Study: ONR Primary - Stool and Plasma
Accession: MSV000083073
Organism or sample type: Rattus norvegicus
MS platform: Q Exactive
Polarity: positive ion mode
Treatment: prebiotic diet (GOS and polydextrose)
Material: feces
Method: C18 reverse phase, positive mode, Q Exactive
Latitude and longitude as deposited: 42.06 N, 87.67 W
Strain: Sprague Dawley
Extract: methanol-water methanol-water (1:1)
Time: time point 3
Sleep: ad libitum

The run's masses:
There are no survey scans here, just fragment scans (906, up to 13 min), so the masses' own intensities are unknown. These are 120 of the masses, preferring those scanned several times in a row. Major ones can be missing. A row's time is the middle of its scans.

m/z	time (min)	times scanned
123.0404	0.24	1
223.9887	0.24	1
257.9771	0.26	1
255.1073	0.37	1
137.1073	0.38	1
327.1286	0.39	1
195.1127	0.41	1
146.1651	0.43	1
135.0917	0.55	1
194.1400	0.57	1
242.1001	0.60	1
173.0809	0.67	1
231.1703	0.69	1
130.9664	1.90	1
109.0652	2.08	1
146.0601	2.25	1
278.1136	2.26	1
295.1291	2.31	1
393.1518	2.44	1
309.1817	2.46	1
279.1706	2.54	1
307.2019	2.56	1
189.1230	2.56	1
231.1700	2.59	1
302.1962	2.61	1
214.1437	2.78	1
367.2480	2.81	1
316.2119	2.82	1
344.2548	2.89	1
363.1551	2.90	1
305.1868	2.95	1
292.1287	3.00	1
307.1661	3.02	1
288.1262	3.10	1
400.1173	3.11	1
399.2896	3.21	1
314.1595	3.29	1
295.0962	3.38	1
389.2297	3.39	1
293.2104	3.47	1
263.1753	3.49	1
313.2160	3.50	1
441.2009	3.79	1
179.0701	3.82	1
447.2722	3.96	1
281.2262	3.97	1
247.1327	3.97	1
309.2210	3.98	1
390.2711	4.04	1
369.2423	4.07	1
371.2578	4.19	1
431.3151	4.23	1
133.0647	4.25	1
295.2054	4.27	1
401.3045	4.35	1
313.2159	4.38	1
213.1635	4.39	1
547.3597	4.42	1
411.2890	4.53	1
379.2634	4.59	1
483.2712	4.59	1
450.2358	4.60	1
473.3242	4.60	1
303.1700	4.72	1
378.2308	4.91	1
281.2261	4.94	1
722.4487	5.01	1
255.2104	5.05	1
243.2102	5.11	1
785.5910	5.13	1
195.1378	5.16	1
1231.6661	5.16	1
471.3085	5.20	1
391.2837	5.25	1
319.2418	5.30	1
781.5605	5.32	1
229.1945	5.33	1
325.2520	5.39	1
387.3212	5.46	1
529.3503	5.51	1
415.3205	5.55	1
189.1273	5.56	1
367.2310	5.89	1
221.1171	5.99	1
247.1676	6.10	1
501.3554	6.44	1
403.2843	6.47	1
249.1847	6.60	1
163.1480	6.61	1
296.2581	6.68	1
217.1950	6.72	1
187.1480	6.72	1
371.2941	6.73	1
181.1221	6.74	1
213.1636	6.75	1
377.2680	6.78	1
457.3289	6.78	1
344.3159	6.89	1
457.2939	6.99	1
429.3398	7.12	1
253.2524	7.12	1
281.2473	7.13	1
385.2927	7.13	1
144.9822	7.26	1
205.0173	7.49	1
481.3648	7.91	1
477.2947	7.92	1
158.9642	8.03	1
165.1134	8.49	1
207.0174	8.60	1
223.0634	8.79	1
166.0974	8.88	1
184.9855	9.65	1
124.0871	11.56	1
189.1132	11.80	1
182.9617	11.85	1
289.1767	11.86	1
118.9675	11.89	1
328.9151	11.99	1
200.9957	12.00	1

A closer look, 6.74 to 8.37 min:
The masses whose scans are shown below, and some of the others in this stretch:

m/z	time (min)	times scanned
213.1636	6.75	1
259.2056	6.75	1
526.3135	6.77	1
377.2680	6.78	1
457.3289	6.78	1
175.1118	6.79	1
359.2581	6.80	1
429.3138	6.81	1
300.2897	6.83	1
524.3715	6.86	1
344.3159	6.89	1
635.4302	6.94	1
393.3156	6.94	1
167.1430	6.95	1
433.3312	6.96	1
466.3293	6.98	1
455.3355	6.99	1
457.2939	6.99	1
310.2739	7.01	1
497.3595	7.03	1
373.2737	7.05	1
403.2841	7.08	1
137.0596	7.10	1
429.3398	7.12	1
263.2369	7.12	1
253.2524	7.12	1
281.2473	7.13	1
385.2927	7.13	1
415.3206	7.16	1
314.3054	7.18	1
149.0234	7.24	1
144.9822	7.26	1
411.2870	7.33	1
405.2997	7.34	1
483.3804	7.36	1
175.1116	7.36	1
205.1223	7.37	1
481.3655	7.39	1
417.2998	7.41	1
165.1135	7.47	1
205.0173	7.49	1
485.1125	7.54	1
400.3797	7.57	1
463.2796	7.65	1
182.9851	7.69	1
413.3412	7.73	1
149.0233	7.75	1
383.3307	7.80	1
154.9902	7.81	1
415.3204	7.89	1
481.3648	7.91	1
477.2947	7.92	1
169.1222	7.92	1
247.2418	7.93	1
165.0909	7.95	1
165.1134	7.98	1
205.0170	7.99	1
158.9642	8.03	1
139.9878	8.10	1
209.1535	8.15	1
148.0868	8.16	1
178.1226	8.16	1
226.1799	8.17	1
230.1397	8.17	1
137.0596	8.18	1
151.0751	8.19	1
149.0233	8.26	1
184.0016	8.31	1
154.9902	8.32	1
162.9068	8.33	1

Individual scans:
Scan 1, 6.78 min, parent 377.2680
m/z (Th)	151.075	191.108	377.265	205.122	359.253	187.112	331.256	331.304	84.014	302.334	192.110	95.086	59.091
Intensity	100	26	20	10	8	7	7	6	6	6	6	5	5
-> [M+H]+ of C23H36O4; best candidate, uncertain: 9'-Carboxy-gamma-chromanol, Cc1c(O)cc2c(c1C)OC(C)(CCCC(C)CCCC(C)C(=O)O)CC2. Confidence 0.68.
Assigned peaks:
- 95.086 C7H11+
- 151.075 C9H11O2+
- 187.112 C13H15O+
- 191.108 C12H15O2+
- 205.122 C13H17O2+
- 377.265 C23H37O4+ precursor
Ranked candidates for C23H36O4 [M+H]+:
- 9'-Carboxy-gamma-chromanol, Cc1c(O)cc2c(c1C)OC(C)(CCCC(C)CCCC(C)C(=O)O)CC2 68%
- none of these 32%

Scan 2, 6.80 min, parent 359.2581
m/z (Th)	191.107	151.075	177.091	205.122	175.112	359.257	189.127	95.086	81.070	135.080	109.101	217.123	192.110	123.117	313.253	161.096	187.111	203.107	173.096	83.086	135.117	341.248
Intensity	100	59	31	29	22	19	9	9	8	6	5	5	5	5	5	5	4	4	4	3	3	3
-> Elutes with scan 1, and together they fit one molecule, C23H36O4, as [M+H]+ there and [M+H-H2O]+ here. That would make the ion C23H35O3+.
Assigned peaks:
- 81.070 C6H9+
- 95.086 C7H11+
- 109.101 C8H13+
- 123.117 C9H15+
- 135.080 C9H11O+
- 151.075 C9H11O2+
- 161.096 C11H13O+
- 175.112 C12H15O+
- 177.091 C11H13O2+
- 187.111 C13H15O+
- 189.127 C13H17O+
- 191.107 C12H15O2+
- 203.107 C13H15O2+
- 205.122 C13H17O2+
- 217.123 C14H17O2+
- 313.253 C22H33O+ (loss of CH2O2)
- 359.257 C23H35O3+ precursor

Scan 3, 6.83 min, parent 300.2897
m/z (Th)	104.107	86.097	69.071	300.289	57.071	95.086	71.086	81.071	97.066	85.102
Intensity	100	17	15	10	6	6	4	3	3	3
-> Likely formula C18H37NO2 ([M+H]+, ion C18H38NO2+). Confidence 0.98.
Assigned peaks:
- 57.071 C4H9+
- 69.071 C5H9+
- 86.097 C5H12N+
- 95.086 C7H11+
- 104.107 C5H14NO+
- 300.289 C18H38NO2+ precursor

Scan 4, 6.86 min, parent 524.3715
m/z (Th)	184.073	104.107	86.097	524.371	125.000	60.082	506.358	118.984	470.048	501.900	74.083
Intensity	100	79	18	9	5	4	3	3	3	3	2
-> Level 3: LPC 18:0 | C26H54NO7P | [M+H]+.
Assigned peaks:
- 86.097 C5H12N+
- 104.107 C5H14NO+
- 125.000 C2H6O4P+
- 184.073 C5H15NO4P+
- 524.371 C26H55NO7P+ precursor

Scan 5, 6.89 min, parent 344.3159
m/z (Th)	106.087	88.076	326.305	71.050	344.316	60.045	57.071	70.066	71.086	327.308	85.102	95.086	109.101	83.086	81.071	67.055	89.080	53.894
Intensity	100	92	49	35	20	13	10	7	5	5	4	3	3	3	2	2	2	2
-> Level 3: related to the [M+H]+ ion of Lauryl diethanolamide, CCCCCCCCCCCC(=O)N(CCO)CCO, with +C4H8 (+56.0626 Da). Formula C20H41NO3, [M+H]+. The scaffold is a hypothesis.
Assigned peaks:
- 57.071 C4H9+
- 70.066 C4H8N+
- 71.086 C5H11+
- 81.071 C6H9+
- 85.102 C6H13+
- 88.076 C4H10NO+
- 95.086 C7H11+
- 106.087 C4H12NO2+
- 109.101 C8H13+
- 326.305 C20H40NO2+ (loss of H2O)
- 344.316 C20H42NO3+ precursor

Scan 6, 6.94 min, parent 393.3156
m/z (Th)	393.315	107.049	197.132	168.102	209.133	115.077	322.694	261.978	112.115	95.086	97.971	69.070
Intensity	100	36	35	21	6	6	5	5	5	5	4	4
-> Small ions: 107.049 C7H7O+, 95.086 C7H11+, 69.070 C5H9+.

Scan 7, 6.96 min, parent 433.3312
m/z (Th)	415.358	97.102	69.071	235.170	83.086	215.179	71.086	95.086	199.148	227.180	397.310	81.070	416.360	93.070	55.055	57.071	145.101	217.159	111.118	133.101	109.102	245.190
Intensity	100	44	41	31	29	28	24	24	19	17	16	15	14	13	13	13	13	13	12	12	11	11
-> Tentative composition C27H45O4+. Another ion of the same compound would help confirm this. Confidence 0.60.
Assigned peaks:
- 55.055 C4H7+
- 57.071 C4H9+
- 69.071 C5H9+
- 71.086 C5H11+
- 81.070 C6H9+
- 83.086 C6H11+
- 93.070 C7H9+
- 95.086 C7H11+
- 97.102 C7H13+
- 109.102 C8H13+
- 111.118 C8H15+
- 133.101 C10H13+
- 145.101 C11H13+
- 199.148 C15H19+
- 215.179 C16H23+
- 217.159 C15H21O+
- 227.180 C17H23+
- 235.170 C15H23O2+
- 245.190 C17H25O+
- 397.310 C27H41O2+ (loss of 2 H2O)

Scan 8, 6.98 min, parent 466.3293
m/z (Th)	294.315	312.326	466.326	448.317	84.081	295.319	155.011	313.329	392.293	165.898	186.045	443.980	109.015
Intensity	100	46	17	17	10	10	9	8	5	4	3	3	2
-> Likely formula C23H48NO6P ([M+H]+, ion C23H49NO6P+). Confidence 0.97.
Assigned peaks:
- 84.081 C5H10N+
- 155.011 C3H8O5P+
- 294.315 C20H40N+
- 312.326 C20H42NO+
- 392.293 C20H43NO4P+ (loss of C3H6O2)
- 466.326 C23H49NO6P+ precursor
Ranked candidates for C23H48NO6P [M+H]+:
- CCCCCCCCC=CCCCCCCCCNCCOP(=O)(O)OCC(O)CO (in silico) 9%
- none of these 91%

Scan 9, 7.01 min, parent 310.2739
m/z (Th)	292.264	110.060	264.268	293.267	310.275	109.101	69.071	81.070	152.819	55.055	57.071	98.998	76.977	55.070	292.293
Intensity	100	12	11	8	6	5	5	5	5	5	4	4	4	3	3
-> Ion formula C19H36NO2+; adduct and structure open. Confidence 1.00.
Assigned peaks:
- 55.055 C4H7+
- 57.071 C4H9+
- 69.071 C5H9+
- 81.070 C6H9+
- 109.101 C8H13+
- 110.060 C6H8NO+
- 264.268 C18H34N+ (loss of CH2O2)
- 292.264 C19H34NO+ (loss of H2O)
- 310.275 C19H36NO2+ precursor

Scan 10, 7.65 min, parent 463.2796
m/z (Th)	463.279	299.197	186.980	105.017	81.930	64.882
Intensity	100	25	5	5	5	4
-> Tentative composition C25H39N2O6+. Confidence 0.59.
Assigned peaks:
- 299.197 C15H27N2O4+
- 463.279 C25H39N2O6+ precursor

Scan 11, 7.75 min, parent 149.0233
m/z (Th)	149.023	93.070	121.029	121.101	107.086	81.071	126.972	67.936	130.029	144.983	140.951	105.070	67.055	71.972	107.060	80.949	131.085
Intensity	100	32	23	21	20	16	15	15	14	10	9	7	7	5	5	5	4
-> Tentative composition C8H5O3+.

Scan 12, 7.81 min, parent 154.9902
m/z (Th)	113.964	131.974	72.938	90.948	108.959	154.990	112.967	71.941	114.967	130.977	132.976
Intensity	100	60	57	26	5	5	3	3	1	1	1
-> Reads as inorganic or metal-containing ion. Confidence 0.80.

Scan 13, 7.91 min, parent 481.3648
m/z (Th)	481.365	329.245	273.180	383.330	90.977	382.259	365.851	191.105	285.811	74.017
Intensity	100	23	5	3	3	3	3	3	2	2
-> Tentative composition C30H50NaO3+. This scan alone may not settle the call. Confidence 0.69.
Assigned peaks:
- 191.105 C10H16NaO2+
- 329.245 C20H34NaO2+
- 481.365 C30H50NaO3+ precursor

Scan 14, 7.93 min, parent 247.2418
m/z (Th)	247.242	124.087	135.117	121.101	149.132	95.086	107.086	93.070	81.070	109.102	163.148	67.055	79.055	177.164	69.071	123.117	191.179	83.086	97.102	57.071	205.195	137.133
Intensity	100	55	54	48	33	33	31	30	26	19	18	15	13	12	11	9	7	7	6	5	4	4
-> Ion formula C18H31+; adduct and structure open. Confidence 1.00.
Assigned peaks:
- 57.071 C4H9+
- 67.055 C5H7+
- 69.071 C5H9+
- 79.055 C6H7+
- 81.070 C6H9+
- 83.086 C6H11+
- 93.070 C7H9+
- 95.086 C7H11+
- 97.102 C7H13+
- 107.086 C8H11+
- 109.102 C8H13+
- 121.101 C9H13+
- 123.117 C9H15+
- 135.117 C10H15+
- 137.133 C10H17+
- 149.132 C11H17+ (loss of C7H14)
- 163.148 C12H19+ (loss of C6H12)
- 177.164 C13H21+ (loss of C5H10)
- 191.179 C14H23+ (loss of C4H8)
- 205.195 C15H25+ (loss of C3H6)
- 247.242 C18H31+ precursor

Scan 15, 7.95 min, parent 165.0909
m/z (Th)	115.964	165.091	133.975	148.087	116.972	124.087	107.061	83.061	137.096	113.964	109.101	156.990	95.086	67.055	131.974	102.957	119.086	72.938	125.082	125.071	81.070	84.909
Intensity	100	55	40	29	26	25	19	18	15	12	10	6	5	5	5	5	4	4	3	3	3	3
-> Tentative composition C10H13O2+. Much of the strong signal is not assigned to this ion.

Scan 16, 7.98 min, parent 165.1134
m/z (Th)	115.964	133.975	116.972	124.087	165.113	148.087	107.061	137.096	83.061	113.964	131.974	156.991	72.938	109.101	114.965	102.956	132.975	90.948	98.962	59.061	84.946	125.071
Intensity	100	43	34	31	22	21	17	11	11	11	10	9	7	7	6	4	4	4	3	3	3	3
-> Tentative composition C8H13N4+. Much of the strong signal is not assigned to this ion.

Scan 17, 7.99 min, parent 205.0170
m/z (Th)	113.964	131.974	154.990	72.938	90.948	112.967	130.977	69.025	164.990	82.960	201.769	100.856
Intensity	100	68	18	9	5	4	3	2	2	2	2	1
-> Reads as inorganic or metal-containing ion. Confidence 0.80.

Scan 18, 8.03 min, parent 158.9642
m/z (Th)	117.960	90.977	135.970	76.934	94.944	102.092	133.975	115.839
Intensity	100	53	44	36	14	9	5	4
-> Reads as salt cluster ion. Confidence 0.80.

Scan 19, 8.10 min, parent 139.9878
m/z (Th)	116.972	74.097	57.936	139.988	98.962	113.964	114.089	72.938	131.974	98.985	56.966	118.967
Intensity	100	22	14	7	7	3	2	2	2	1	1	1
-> Reads as inorganic or metal-containing ion. Confidence 0.80.

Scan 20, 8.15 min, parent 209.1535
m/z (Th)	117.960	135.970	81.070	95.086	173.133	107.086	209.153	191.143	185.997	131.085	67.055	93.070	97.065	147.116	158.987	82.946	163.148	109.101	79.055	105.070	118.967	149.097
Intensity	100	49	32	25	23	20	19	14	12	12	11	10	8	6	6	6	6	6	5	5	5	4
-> Ion formula C13H21O2+; adduct and structure open. Much of the strong signal is not assigned to this ion.

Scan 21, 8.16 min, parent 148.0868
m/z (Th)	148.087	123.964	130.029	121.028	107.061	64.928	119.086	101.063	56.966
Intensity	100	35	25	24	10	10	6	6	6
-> Tentative composition C8H10N3+. This scan alone may not settle the call.

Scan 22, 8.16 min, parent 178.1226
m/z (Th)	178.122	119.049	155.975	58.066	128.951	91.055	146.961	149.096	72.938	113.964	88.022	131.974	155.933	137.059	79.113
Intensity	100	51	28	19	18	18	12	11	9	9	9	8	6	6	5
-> Ion formula C11H16NO+; adduct and structure open.

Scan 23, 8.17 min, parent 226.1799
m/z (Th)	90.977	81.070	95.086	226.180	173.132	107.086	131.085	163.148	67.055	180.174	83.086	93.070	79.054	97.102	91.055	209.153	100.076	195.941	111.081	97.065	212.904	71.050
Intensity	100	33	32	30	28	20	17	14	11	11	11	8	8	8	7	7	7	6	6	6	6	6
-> Ion formula C13H24NO2+; adduct and structure open. This scan alone may not settle the call. Confidence 0.96.
Assigned peaks:
- 67.055 C5H7+
- 71.050 C4H7O+
- 79.054 C6H7+
- 81.070 C6H9+
- 83.086 C6H11+
- 91.055 C7H7+
- 93.070 C7H9+
- 95.086 C7H11+
- 97.065 C6H9O+
- 97.102 C7H13+
- 100.076 C5H10NO+
- 107.086 C8H11+
- 111.081 C7H11O+
- 131.085 C10H11+
- 163.148 C12H19+ (loss of CH5NO2)
- 173.132 C13H17+ (loss of 2 H2O + NH3)
- 180.174 C12H22N+ (loss of CH2O2)
- 209.153 C13H21O2+ (loss of NH3)
- 226.180 C13H24NO2+ precursor

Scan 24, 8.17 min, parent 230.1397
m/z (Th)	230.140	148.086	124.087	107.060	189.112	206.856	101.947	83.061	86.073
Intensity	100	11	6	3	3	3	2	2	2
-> [M+H]+ of C12H15N5; best candidate, uncertain: Cc1cc(Nc2cc(C)nc(C)n2)nc(C)n1. This scan alone may not settle the call. Confidence 0.58.
Assigned peaks:
- 83.061 C4H7N2+
- 107.060 C6H7N2+
- 124.087 C6H10N3+
- 148.086 C8H10N3+ (loss of C4H6N2)
- 230.140 C12H16N5+ precursor
Ranked candidates for C12H15N5 [M+H]+:
- Cc1cc(Nc2cc(C)nc(C)n2)nc(C)n1 58%
- Cc1cc(C)nc(Nc2nc(C)cc(C)n2)n1 4%
- none of these 38%

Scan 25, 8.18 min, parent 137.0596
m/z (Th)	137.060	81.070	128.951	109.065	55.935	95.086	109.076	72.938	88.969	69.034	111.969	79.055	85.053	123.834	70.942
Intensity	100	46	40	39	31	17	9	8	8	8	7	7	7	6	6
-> Ion formula C8H9O2+; adduct and structure open.

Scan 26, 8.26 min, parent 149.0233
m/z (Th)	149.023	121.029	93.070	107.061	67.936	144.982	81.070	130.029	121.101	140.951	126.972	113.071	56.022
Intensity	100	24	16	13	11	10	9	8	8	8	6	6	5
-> Tentative composition C8H5O3+.

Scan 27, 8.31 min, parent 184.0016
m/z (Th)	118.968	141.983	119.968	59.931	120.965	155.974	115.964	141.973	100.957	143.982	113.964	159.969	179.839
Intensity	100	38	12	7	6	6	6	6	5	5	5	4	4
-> Reads as inorganic or metal-containing ion. Confidence 0.80.

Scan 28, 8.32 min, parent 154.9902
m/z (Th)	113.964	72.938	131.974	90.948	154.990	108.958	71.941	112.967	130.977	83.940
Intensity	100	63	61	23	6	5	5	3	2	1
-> Reads as inorganic or metal-containing ion. Confidence 0.80.

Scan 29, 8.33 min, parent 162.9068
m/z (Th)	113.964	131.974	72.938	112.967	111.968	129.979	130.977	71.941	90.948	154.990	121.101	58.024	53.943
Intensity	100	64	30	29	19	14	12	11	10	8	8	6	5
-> Reads as inorganic or metal-containing ion. Confidence 0.80.

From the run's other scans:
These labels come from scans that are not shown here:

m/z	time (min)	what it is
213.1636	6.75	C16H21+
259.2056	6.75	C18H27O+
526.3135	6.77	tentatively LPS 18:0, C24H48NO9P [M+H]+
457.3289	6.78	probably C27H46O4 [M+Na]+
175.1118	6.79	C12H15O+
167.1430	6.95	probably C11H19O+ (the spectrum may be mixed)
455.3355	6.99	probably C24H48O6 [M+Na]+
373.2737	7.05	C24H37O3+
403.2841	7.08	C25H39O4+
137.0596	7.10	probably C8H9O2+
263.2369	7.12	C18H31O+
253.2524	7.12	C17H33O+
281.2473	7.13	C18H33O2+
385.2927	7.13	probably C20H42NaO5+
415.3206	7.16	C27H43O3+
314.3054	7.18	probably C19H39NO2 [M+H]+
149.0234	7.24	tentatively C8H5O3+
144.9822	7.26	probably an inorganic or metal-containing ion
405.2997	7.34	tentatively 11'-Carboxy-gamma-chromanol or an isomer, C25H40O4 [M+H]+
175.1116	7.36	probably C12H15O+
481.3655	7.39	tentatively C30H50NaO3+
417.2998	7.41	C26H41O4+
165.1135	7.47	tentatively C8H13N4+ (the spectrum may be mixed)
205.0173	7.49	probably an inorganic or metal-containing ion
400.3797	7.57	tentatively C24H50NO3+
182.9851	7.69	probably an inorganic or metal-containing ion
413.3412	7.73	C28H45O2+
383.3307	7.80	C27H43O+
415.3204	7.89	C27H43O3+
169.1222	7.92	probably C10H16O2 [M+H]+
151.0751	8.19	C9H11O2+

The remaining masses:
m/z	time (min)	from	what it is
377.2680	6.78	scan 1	tentatively 9'-Carboxy-gamma-chromanol, C23H36O4 [M+H]+
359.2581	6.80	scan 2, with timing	probably [M+H-H2O]+ of the molecule that gives 377.2680 (tentatively 9'-Carboxy-gamma-chromanol)
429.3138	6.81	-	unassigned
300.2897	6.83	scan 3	probably C18H37NO2 [M+H]+
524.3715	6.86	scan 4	LPC 18:0, C26H54NO7P [M+H]+
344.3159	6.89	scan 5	probably C20H41NO3 [M+H]+
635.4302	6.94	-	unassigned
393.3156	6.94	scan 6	unassigned
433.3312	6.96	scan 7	tentatively C27H45O4+
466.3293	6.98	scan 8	probably C23H48NO6P [M+H]+
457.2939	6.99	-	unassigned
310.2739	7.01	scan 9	C19H36NO2+
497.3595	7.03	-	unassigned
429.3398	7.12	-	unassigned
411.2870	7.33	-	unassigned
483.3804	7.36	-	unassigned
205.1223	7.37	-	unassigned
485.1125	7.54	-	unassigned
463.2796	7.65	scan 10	tentatively C25H39N2O6+
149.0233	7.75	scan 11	tentatively C8H5O3+
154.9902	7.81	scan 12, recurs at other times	probably an inorganic or metal-containing ion (perhaps background, or a peak's tail)
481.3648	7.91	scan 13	tentatively C30H50NaO3+
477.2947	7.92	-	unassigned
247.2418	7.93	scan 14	C18H31+
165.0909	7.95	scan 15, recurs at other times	tentatively C10H13O2+ (the spectrum may be mixed) (perhaps background, or a peak's tail)
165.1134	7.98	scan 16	tentatively C8H13N4+ (the spectrum may be mixed)
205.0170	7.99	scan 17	probably an inorganic or metal-containing ion
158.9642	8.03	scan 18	probably a salt cluster ion
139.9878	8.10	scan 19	probably an inorganic or metal-containing ion
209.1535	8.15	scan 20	probably C13H21O2+ (the spectrum may be mixed)
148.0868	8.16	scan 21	tentatively C8H10N3+
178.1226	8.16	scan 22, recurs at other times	probably C11H16NO+ (perhaps background, or a peak's tail)
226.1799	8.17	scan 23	probably C13H24NO2+
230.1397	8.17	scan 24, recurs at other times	tentatively Cc1cc(Nc2cc(C)nc(C)n2)nc(C)n1, C12H15N5 [M+H]+ (perhaps background, or a peak's tail)
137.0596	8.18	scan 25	probably C8H9O2+
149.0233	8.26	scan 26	tentatively C8H5O3+
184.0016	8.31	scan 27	probably an inorganic or metal-containing ion
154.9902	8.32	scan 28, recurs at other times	probably an inorganic or metal-containing ion (perhaps background, or a peak's tail)
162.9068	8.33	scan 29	probably an inorganic or metal-containing ion

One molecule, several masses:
- At 6.78 min, 2 masses probably come from one molecule, tentatively 9'-Carboxy-gamma-chromanol (C23H36O4): 377.2680 [M+H]+ and 359.2581 [M+H-H2O]+.